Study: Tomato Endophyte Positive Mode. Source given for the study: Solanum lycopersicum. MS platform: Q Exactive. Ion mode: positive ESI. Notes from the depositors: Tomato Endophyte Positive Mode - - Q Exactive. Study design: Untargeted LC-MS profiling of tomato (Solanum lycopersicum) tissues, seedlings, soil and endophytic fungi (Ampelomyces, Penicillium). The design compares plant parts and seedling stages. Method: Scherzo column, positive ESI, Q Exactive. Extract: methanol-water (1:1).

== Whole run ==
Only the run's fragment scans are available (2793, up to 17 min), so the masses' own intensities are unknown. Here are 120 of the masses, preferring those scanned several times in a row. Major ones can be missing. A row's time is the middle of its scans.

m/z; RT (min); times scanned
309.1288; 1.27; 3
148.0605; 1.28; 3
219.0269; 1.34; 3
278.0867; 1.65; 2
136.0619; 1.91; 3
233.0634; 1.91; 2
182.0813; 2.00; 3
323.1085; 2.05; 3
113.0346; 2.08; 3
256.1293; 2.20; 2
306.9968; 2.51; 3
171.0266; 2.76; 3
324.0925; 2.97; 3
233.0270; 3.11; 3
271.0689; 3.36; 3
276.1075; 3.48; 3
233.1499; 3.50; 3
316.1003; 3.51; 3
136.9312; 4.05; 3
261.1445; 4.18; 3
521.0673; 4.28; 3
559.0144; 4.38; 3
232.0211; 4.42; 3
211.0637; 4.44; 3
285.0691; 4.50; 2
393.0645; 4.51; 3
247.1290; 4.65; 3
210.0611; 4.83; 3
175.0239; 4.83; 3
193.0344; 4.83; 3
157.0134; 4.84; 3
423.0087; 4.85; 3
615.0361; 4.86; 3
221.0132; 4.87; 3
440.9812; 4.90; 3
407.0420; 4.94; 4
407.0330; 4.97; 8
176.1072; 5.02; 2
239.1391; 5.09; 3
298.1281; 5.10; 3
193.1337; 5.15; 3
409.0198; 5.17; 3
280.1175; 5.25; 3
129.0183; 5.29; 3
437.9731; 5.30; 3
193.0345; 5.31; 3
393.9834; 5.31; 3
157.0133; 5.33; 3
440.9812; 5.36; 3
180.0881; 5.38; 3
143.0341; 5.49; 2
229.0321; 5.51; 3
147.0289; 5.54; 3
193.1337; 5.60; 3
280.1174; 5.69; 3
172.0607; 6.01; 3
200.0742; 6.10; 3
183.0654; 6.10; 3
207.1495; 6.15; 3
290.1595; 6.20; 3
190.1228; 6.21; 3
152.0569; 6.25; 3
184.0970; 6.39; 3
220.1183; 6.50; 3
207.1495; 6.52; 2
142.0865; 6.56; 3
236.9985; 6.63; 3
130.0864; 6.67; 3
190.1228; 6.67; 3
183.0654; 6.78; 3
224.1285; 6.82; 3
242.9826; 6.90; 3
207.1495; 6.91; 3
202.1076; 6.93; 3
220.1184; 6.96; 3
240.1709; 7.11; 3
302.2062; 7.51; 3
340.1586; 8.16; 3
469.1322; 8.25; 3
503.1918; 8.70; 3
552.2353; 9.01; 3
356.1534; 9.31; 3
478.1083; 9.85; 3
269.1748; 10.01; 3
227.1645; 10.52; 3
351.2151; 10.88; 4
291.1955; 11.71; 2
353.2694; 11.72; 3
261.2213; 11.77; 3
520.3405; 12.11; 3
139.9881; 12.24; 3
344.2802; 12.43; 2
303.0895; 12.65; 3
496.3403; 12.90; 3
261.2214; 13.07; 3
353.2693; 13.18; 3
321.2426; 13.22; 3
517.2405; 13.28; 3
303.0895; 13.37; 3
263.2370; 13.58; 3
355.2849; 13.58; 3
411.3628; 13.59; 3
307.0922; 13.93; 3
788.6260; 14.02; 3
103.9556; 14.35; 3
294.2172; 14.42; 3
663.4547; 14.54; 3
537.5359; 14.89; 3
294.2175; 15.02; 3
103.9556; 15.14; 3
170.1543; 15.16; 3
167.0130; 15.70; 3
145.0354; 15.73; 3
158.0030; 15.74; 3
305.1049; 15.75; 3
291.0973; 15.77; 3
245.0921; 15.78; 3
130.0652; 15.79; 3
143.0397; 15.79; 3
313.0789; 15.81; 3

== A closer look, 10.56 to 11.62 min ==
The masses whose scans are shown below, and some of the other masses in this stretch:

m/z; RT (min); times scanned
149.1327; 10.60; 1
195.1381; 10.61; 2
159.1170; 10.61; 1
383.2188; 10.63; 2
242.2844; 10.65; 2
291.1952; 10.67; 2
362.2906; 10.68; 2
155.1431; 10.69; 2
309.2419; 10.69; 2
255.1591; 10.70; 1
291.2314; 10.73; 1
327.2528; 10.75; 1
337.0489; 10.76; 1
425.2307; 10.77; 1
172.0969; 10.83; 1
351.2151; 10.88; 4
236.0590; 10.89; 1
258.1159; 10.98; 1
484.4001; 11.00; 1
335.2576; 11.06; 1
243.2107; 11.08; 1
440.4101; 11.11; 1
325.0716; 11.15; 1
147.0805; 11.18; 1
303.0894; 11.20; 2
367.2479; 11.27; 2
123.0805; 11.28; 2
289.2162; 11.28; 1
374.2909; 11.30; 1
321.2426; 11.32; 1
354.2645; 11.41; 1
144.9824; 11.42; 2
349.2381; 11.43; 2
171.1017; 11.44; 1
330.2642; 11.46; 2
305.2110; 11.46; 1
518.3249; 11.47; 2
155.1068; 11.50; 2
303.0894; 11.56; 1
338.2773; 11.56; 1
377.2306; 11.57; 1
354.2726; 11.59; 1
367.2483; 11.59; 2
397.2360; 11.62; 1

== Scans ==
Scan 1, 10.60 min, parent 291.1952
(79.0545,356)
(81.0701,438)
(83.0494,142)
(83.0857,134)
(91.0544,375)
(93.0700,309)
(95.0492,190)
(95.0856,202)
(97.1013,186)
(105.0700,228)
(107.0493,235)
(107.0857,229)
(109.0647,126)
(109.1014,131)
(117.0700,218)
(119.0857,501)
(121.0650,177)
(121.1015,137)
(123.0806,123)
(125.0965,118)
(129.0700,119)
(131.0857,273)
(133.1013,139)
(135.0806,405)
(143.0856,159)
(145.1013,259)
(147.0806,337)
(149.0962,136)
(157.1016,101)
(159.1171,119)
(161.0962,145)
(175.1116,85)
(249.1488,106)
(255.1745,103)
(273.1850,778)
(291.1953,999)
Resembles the [M+H-H2O]+ spectrum of FA 18:4+1O (CCC=CCC1C(=O)C=CC1CCCCCCCC(=O)O, m/z 275.2006); the precursor differs by +O. That gives C18H27O3+. Reads as an extra oxygen (hydroxylated or oxidized form). The formula is firmer than the structure.
Peak formulas, by exact mass: 79.0545 C6H7+; 81.0701 C6H9+; 91.0544 C7H7+; 93.0700 C7H9+; 95.0492 C6H7O+; 95.0856 C7H11+; 105.0700 C8H9+; 107.0493 C7H7O+; 107.0857 C8H11+; 109.0647 C7H9O+; 109.1014 C8H13+; 117.0700 C9H9+; 119.0857 C9H11+; 121.0650 C8H9O+; 121.1015 C9H13+; 123.0806 C8H11O+; 125.0965 C8H13O+; 129.0700 C10H9+; 131.0857 C10H11+; 133.1013 C10H13+; 135.0806 C9H11O+; 143.0856 C11H11+; 145.1013 C11H13+; 147.0806 C10H11O+; 149.0962 C10H13O+; 157.1016 C12H13+; 159.1171 C12H15+; 161.0962 C11H13O+; 175.1116 C12H15O+; 255.1745 C18H23O+ (loss of 2 H2O); 273.1850 C18H25O2+ (loss of H2O); 291.1953 C18H27O3+ (precursor)

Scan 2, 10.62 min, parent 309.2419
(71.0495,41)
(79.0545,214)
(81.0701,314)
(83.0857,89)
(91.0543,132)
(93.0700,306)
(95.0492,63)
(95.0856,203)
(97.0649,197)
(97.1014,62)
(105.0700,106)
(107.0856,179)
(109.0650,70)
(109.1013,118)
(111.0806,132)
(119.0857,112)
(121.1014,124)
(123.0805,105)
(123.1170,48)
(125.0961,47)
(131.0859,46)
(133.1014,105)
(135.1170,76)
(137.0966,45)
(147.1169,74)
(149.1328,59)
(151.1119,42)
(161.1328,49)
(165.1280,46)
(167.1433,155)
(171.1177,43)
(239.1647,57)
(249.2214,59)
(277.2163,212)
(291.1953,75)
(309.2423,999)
Ion formula C19H33O3+; adduct and structure open. Estimated probability 1.00.
Peak formulas, by exact mass: 71.0495 C4H7O+; 79.0545 C6H7+; 81.0701 C6H9+; 83.0857 C6H11+; 91.0543 C7H7+; 93.0700 C7H9+; 95.0492 C6H7O+; 95.0856 C7H11+; 97.0649 C6H9O+; 97.1014 C7H13+; 105.0700 C8H9+; 107.0856 C8H11+; 109.0650 C7H9O+; 109.1013 C8H13+; 111.0806 C7H11O+; 119.0857 C9H11+; 121.1014 C9H13+; 123.0805 C8H11O+; 123.1170 C9H15+; 125.0961 C8H13O+; 131.0859 C10H11+; 133.1014 C10H13+; 135.1170 C10H15+; 137.0966 C9H13O+; 147.1169 C11H15+; 149.1328 C11H17+; 151.1119 C10H15O+; 161.1328 C12H17+; 165.1280 C11H17O+; 167.1433 C11H19O+; 239.1647 C14H23O3+ (loss of C5H10); 249.2214 C17H29O+ (loss of C2H4O2); 277.2163 C18H29O2+ (loss of CH4O); 309.2423 C19H33O3+ (precursor)

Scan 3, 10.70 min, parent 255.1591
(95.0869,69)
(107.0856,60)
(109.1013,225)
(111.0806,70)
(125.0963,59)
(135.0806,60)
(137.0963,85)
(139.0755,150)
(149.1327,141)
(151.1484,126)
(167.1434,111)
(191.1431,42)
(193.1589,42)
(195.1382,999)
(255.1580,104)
Ion formula C14H23O4+; adduct and structure open. Estimated probability 0.99.
Peak formulas, by exact mass: 107.0856 C8H11+; 109.1013 C8H13+; 111.0806 C7H11O+; 125.0963 C8H13O+; 135.0806 C9H11O+; 137.0963 C9H13O+; 139.0755 C8H11O2+; 149.1327 C11H17+; 151.1484 C11H19+; 167.1434 C11H19O+ (loss of C3H4O3); 191.1431 C13H19O+ (loss of CH2O2 + H2O); 193.1589 C13H21O+ (loss of CH2O3); 195.1382 C12H19O2+ (loss of C2H4O2); 255.1580 C14H23O4+ (precursor)

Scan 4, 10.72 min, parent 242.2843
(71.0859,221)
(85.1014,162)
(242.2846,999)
Ion formula C16H36N+; adduct and structure open. Estimated probability 1.00. Likely class: Organonitrogen compounds.
Peak formulas, by exact mass: 71.0859 C5H11+; 85.1014 C6H13+; 242.2846 C16H36N+ (precursor)

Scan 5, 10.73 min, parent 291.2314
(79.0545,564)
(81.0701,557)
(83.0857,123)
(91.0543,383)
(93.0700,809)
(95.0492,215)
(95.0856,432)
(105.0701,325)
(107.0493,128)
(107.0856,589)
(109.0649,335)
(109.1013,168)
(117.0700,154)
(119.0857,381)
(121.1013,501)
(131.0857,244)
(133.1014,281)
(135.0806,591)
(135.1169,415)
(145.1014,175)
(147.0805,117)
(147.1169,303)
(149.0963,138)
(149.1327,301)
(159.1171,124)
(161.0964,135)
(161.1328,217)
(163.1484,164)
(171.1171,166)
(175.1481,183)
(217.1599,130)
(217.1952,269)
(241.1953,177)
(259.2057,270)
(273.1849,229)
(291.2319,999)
Ion formula C19H31O2+; adduct and structure open. Estimated probability 1.00.
Peak formulas, by exact mass: 79.0545 C6H7+; 81.0701 C6H9+; 83.0857 C6H11+; 91.0543 C7H7+; 93.0700 C7H9+; 95.0492 C6H7O+; 95.0856 C7H11+; 105.0701 C8H9+; 107.0493 C7H7O+; 107.0856 C8H11+; 109.0649 C7H9O+; 109.1013 C8H13+; 117.0700 C9H9+; 119.0857 C9H11+; 121.1013 C9H13+; 131.0857 C10H11+; 133.1014 C10H13+; 135.0806 C9H11O+; 135.1169 C10H15+; 145.1014 C11H13+; 147.0805 C10H11O+; 147.1169 C11H15+; 149.0963 C10H13O+; 149.1327 C11H17+; 159.1171 C12H15+; 161.0964 C11H13O+; 161.1328 C12H17+; 163.1484 C12H19+; 175.1481 C13H19+; 217.1599 C15H21O+ (loss of C4H10O); 217.1952 C16H25+ (loss of C3H6O2); 241.1953 C18H25+; 259.2057 C18H27O+ (loss of CH4O); 291.2319 C19H31O2+ (precursor)

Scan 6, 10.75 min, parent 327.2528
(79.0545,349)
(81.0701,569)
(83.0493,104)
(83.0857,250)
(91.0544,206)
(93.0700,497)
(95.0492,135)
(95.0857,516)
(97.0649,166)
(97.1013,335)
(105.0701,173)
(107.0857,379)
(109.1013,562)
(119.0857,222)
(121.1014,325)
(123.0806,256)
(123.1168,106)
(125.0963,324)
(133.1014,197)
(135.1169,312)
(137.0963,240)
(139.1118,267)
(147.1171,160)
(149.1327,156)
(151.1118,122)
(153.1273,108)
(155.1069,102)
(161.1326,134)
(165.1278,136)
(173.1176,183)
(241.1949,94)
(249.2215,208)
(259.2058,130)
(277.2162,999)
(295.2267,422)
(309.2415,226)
Ion C19H35O4+, likely [M+H]+ of C19H34O4; structure open. Estimated probability 0.92.
Peak formulas, by exact mass: 79.0545 C6H7+; 81.0701 C6H9+; 83.0493 C5H7O+; 83.0857 C6H11+; 91.0544 C7H7+; 93.0700 C7H9+; 95.0492 C6H7O+; 95.0857 C7H11+; 97.0649 C6H9O+; 97.1013 C7H13+; 105.0701 C8H9+; 107.0857 C8H11+; 109.1013 C8H13+; 119.0857 C9H11+; 121.1014 C9H13+; 123.0806 C8H11O+; 123.1168 C9H15+; 125.0963 C8H13O+; 133.1014 C10H13+; 135.1169 C10H15+; 137.0963 C9H13O+; 139.1118 C9H15O+; 147.1171 C11H15+; 149.1327 C11H17+; 151.1118 C10H15O+; 153.1273 C10H17O+; 155.1069 C9H15O2+; 161.1326 C12H17+; 165.1278 C11H17O+; 173.1176 C9H17O3+; 241.1949 C18H25+; 249.2215 C17H29O+ (loss of C2H6O3); 259.2058 C18H27O+; 277.2162 C18H29O2+; 295.2267 C18H31O3+ (loss of CH4O); 309.2415 C19H33O3+ (loss of H2O)

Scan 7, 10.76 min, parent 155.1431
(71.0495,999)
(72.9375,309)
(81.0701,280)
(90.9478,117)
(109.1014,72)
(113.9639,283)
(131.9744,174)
Ion C10H19O+, likely [M+H]+ of C10H18O; structure open. Estimated probability 0.99.
Structure candidates for C10H18O [M+H]+, most likely first: 36% dec-3-en-2-one, CCCCCCC=CC(C)=O; 8% dec-2-enal, CCCCCCCC=CC=O; 8% Linalool, C=CC(C)(O)CCC=C(C)C; 48% something else
Peak formulas, by exact mass: 71.0495 C4H7O+ (loss of C6H12); 81.0701 C6H9+ (loss of C4H10O); 109.1014 C8H13+ (loss of C2H6O)

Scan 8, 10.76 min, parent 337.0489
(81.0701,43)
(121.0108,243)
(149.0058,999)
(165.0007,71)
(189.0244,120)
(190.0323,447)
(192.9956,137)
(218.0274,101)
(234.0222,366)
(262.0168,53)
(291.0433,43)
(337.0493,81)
Ion C14H13N2O6S+, likely [M+H]+ of C14H12N2O6S; structure open. Estimated probability 0.99.
Peak formulas, by exact mass: 81.0701 C6H9+; 121.0108 C7H5S+; 149.0058 C8H5OS+; 165.0007 C8H5O2S+; 189.0244 C10H7NOS+•; 190.0323 C10H8NOS+; 192.9956 C9H5O3S+; 218.0274 C11H8NO2S+; 234.0222 C11H8NO3S+; 262.0168 C12H8NO4S+ (loss of C2H5NO2); 291.0433 C13H11N2O4S+ (loss of CH2O2); 337.0493 C14H13N2O6S+ (precursor)

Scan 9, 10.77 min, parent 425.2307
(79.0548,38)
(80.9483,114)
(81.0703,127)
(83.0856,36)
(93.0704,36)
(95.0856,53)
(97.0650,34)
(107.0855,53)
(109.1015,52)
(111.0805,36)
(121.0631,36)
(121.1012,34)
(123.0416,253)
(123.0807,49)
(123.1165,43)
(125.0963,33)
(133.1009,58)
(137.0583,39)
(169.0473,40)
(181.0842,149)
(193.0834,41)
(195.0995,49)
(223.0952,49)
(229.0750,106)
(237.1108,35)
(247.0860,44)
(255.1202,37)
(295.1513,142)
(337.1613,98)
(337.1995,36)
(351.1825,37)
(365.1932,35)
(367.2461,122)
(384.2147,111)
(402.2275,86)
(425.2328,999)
Best ion formula, uncertain: C24H34NaO5+. Estimated probability 0.80.
Peak formulas, by exact mass: 79.0548 C6H7+; 81.0703 C6H9+; 83.0856 C6H11+; 93.0704 C7H9+; 95.0856 C7H11+; 97.0650 C6H9O+; 107.0855 C8H11+; 109.1015 C8H13+; 111.0805 C7H11O+; 121.0631 C6H10NaO+; 121.1012 C9H13+; 123.0416 C5H8NaO2+; 123.0807 C8H11O+; 123.1165 C9H15+; 125.0963 C8H13O+; 133.1009 C10H13+; 137.0583 C6H10NaO2+; 169.0473 C6H10NaO4+; 181.0842 C8H14NaO3+; 193.0834 C9H14NaO3+; 195.0995 C9H16NaO3+; 223.0952 C10H16NaO4+; 237.1108 C11H18NaO4+; 255.1202 C11H20NaO5+; 295.1513 C14H24NaO5+; 337.1995 C17H30NaO5+ (loss of C7H4); 425.2328 C24H34NaO5+ (precursor)

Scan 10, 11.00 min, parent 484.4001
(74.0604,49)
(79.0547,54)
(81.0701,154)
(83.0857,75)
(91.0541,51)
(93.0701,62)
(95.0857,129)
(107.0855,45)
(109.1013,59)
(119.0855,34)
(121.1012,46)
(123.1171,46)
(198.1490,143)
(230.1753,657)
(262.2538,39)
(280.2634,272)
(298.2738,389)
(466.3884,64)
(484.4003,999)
Best ion formula, uncertain: C28H54NO5+. Estimated probability 0.78.
Peak formulas, by exact mass: 74.0604 C3H8NO+; 79.0547 C6H7+; 81.0701 C6H9+; 83.0857 C6H11+; 91.0541 C7H7+; 93.0701 C7H9+; 95.0857 C7H11+; 107.0855 C8H11+; 109.1013 C8H13+; 119.0855 C9H11+; 121.1012 C9H13+; 123.1171 C9H15+; 198.1490 C11H20NO2+; 230.1753 C12H24NO3+; 262.2538 C18H32N+; 280.2634 C18H34NO+; 298.2738 C18H36NO2+; 466.3884 C28H52NO4+ (loss of H2O); 484.4003 C28H54NO5+ (precursor)

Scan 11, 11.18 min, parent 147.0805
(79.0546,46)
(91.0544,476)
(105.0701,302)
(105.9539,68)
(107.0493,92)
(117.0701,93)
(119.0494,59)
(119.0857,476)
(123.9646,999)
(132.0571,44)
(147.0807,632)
Best ion formula, uncertain: C10H11O+. Estimated probability 0.89.
Peak formulas, by exact mass: 79.0546 C6H7+ (loss of C4H4O); 91.0544 C7H7+ (loss of C3H4O); 105.0701 C8H9+ (loss of C2H2O); 107.0493 C7H7O+ (loss of C3H4); 117.0701 C9H9+ (loss of CH2O); 119.0494 C8H7O+ (loss of C2H4); 119.0857 C9H11+ (loss of CO); 147.0807 C10H11O+ (precursor)

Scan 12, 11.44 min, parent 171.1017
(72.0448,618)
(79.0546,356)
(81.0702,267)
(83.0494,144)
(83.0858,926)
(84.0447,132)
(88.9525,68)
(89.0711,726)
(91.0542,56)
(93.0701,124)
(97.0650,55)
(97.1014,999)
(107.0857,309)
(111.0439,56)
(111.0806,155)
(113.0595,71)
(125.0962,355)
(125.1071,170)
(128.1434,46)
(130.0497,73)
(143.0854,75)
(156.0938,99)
Ion C9H15O3+, likely [M+H]+ of C9H14O3; structure open. Estimated probability 0.75.
Peak formulas, by exact mass: 79.0546 C6H7+ (loss of C3H8O3); 81.0702 C6H9+ (loss of C3H6O3); 83.0494 C5H7O+ (loss of C4H8O2); 83.0858 C6H11+ (loss of C3H4O3); 91.0542 C7H7+; 93.0701 C7H9+ (loss of C2H6O3); 97.0650 C6H9O+ (loss of C3H6O2); 97.1014 C7H13+ (loss of C2H2O3); 107.0857 C8H11+ (loss of CH2O2 + H2O); 111.0439 C6H7O2+ (loss of C3H8O); 111.0806 C7H11O+ (loss of C2H4O2); 113.0595 C6H9O2+ (loss of C3H6O); 125.0962 C8H13O+ (loss of CH2O2)

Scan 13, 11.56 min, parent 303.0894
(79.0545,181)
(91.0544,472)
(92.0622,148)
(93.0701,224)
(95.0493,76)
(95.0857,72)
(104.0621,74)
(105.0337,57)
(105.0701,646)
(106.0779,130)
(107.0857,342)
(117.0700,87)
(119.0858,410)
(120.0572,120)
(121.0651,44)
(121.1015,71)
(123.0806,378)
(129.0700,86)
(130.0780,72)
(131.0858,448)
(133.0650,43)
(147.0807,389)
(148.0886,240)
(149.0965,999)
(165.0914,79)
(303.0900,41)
Candidate ion formulas, none certain: C16H16ClN2O2+, score 0.68; C13H19O6S+, score 0.24. If right, neutral C16H15ClN2O2, [M+H]+. Under C16H16ClN2O2+: fragment formulas: 165.0914 C10H13O2+, 149.0965 C10H13O+, 147.0807 C10H11O+, 133.0650 C9H9O+, 131.0858 C10H11+, 129.0700 C10H9+, 123.0806 C8H11O+, 121.1015 C9H13+, 121.0651 C8H9O+, 119.0858 C9H11+, 117.0700 C9H9+, 107.0857 C8H11+, 105.0701 C8H9+, 105.0337 C7H5O+, 95.0857 C7H11+, 95.0493 C6H7O+, 93.0701 C7H9+, 91.0544 C7H7+, 79.0545 C6H7+.

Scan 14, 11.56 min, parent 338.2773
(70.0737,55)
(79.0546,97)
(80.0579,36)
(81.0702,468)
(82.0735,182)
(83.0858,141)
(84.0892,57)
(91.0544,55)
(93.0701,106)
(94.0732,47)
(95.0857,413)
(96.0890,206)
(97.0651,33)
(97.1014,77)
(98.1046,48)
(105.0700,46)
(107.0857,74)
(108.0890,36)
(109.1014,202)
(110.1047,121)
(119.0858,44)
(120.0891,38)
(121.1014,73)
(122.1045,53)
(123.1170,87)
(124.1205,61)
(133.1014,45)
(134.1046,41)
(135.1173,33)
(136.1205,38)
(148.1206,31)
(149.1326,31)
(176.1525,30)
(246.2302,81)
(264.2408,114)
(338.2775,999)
Ion formula C21H37O3+; adduct and structure open. The selected precursor is its M+1 isotope peak. Estimated probability 0.93.

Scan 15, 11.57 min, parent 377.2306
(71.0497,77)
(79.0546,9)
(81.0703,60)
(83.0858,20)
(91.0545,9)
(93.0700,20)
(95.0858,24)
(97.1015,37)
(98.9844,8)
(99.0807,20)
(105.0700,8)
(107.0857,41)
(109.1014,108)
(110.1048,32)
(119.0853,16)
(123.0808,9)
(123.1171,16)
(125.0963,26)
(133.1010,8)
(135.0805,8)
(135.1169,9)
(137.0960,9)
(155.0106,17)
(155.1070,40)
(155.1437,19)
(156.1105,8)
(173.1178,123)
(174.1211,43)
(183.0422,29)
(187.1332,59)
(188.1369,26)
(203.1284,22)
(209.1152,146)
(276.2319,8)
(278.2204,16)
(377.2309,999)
Ion formula C20H34NaO5+; adduct and structure open. This ion alone may not settle the call. Estimated probability 0.90.
Peak formulas, by exact mass: 71.0497 C4H7O+; 79.0546 C6H7+; 81.0703 C6H9+; 83.0858 C6H11+; 91.0545 C7H7+; 93.0700 C7H9+; 95.0858 C7H11+; 97.1015 C7H13+; 99.0807 C6H11O+; 105.0700 C8H9+; 107.0857 C8H11+; 109.1014 C8H13+; 119.0853 C9H11+; 123.0808 C8H11O+; 123.1171 C9H15+; 125.0963 C8H13O+; 133.1010 C10H13+; 135.0805 C9H11O+; 135.1169 C10H15+; 137.0960 C9H13O+; 155.1070 C9H15O2+; 155.1437 C10H19O+; 173.1178 C9H17O3+; 187.1332 C10H19O3+; 203.1284 C10H19O4+; 209.1152 C10H18NaO3+; 377.2309 C20H34NaO5+ (precursor)

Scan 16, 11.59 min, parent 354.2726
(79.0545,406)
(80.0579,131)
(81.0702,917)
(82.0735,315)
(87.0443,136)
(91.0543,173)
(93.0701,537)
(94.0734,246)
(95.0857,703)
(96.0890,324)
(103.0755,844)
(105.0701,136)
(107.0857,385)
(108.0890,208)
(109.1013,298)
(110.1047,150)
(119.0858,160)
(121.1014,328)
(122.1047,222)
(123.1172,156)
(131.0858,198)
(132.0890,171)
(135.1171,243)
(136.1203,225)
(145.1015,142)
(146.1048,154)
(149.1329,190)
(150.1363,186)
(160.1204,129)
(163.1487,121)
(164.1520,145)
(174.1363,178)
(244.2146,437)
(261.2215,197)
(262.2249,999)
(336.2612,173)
Ion formula C21H37O4+; adduct and structure open. The selected precursor is its M+1 isotope peak. Estimated probability 0.98.

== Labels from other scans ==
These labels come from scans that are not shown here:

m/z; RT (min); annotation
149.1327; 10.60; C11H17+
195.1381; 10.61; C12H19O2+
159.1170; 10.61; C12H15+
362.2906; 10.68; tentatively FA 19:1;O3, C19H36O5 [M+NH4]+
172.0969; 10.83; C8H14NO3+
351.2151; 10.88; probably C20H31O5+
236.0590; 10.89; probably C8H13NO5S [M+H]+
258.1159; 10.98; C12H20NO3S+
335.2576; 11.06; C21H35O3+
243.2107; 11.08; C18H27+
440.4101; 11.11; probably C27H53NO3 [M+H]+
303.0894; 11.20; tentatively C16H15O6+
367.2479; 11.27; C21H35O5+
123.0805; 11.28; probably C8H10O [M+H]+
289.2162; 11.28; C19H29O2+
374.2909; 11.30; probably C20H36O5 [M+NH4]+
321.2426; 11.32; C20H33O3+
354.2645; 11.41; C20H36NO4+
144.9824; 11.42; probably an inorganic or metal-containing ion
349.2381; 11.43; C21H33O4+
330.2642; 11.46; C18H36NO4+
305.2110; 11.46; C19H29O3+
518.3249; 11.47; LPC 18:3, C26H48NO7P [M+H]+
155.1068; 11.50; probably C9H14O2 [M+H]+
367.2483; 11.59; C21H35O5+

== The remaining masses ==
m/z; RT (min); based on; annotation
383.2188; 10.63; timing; probably [M+K]+ of the molecule that gives 362.2906 (tentatively FA 19:1;O3)
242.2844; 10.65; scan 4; C16H36N+
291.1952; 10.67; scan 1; C18H27O3+
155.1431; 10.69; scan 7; probably C10H18O [M+H]+
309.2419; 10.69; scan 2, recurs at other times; C19H33O3+ (perhaps background, or a peak's tail)
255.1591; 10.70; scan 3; C14H23O4+
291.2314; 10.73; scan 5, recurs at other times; C19H31O2+ (perhaps background, or a peak's tail)
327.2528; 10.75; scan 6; probably C19H34O4 [M+H]+
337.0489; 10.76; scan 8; probably C14H12N2O6S [M+H]+
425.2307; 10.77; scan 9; tentatively C24H34NaO5+
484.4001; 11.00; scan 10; tentatively C28H54NO5+
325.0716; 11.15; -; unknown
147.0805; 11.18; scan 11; tentatively C10H11O+
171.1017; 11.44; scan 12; probably C9H14O3 [M+H]+
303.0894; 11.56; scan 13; unknown
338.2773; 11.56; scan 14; perhaps an isotope peak of C21H37O3+
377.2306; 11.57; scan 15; probably C20H34NaO5+
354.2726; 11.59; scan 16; perhaps an isotope peak of C21H37O4+
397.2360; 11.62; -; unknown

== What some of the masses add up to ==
- At 10.68 min, 2 masses probably come from one molecule, tentatively FA 19:1;O3 (C19H36O5): 362.2906 [M+NH4]+ and 383.2188 [M+K]+.